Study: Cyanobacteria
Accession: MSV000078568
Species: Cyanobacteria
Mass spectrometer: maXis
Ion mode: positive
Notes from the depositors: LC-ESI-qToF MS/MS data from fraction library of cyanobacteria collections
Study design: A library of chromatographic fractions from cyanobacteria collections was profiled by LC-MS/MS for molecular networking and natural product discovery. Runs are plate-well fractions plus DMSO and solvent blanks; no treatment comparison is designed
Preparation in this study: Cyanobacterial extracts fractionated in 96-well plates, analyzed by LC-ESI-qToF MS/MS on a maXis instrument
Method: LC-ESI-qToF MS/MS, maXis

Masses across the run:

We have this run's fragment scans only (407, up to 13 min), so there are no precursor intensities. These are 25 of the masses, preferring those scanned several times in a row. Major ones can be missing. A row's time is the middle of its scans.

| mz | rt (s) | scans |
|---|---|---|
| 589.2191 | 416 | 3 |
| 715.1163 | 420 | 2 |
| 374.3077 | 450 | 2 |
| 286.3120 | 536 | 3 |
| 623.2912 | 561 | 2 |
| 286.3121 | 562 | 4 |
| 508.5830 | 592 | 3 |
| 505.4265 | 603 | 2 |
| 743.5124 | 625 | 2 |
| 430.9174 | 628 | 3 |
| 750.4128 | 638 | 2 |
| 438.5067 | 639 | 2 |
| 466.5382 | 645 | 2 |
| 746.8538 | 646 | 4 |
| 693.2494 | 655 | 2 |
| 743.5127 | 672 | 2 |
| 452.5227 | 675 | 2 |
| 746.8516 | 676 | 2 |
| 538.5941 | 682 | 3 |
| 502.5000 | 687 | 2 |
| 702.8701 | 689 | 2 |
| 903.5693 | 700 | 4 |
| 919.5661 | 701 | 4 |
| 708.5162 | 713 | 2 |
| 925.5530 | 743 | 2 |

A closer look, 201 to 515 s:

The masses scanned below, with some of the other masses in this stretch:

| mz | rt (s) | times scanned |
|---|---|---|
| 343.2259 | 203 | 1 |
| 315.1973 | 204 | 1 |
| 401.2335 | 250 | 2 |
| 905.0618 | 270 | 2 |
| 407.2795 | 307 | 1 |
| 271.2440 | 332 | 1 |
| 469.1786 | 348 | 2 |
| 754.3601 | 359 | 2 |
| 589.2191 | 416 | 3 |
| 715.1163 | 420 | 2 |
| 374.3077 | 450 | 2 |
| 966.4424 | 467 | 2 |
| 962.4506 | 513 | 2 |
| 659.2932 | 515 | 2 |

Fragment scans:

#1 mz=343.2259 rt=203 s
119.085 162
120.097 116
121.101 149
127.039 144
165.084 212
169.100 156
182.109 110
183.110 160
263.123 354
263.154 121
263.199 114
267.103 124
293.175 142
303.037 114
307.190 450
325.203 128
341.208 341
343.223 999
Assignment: Ion formula probably C20H32NaO3+. This ion alone may not settle the call.

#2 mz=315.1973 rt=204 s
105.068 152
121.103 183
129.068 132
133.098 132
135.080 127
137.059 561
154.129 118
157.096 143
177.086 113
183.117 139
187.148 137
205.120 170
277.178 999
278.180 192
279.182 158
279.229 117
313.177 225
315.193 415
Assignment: Fragment formulas: 277.178 C17H25O3+, 205.120 C13H17O2+, 137.059 C8H9O2+, 121.103 C9H13+. Ion formula probably C20H27O3+.

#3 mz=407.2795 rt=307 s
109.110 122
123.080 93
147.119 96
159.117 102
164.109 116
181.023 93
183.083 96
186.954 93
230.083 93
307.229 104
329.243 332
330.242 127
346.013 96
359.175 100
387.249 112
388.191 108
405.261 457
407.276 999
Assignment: Peaks explained: 329.243 C22H33O2+, 307.229 C19H31O3+, 159.117 C12H15+, 123.080 C8H11O+. Ion formula probably C24H39O5+.

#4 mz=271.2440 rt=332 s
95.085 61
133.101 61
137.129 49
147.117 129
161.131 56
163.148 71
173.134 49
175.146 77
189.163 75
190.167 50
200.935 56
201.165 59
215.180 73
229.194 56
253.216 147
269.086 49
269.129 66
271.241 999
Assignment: Fragment formulas: 189.163 C14H21+, 175.146 C13H19+, 147.117 C11H15+. Ion formula probably C20H31+.

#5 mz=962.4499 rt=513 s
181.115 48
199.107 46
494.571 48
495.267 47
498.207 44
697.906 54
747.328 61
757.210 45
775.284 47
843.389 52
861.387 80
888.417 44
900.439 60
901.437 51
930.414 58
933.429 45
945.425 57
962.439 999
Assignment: Tentatively Hoiamide B, CCCC(C)C(O)C(C)C1OC(=O)C(C(C)O)NC(=O)C(C(C)CC)OC(=O)C(C)C(O)C(C(C)CC)NC(=O)C2(C)CSC(=N2)C2(C)CSC(=N2)c2csc(n2)CC(OC)C1C or a related isomer (C45H73N5O10S3, [M+Na]+). This ion alone may not settle the call.

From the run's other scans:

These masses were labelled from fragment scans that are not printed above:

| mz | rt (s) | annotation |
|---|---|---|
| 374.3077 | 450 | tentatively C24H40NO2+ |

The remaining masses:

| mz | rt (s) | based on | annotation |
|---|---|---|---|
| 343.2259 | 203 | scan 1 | tentatively C20H32NaO3+ |
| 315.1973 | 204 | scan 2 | tentatively C20H27O3+ |
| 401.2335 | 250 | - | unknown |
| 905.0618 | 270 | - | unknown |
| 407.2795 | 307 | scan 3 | tentatively C24H39O5+ |
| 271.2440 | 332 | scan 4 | tentatively C20H31+ |
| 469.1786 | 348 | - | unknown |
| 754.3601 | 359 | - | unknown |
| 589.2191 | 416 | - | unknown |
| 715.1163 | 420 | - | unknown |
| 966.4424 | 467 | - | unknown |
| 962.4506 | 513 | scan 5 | tentatively Hoiamide B or an isomer, C45H73N5O10S3 [M+Na]+ |
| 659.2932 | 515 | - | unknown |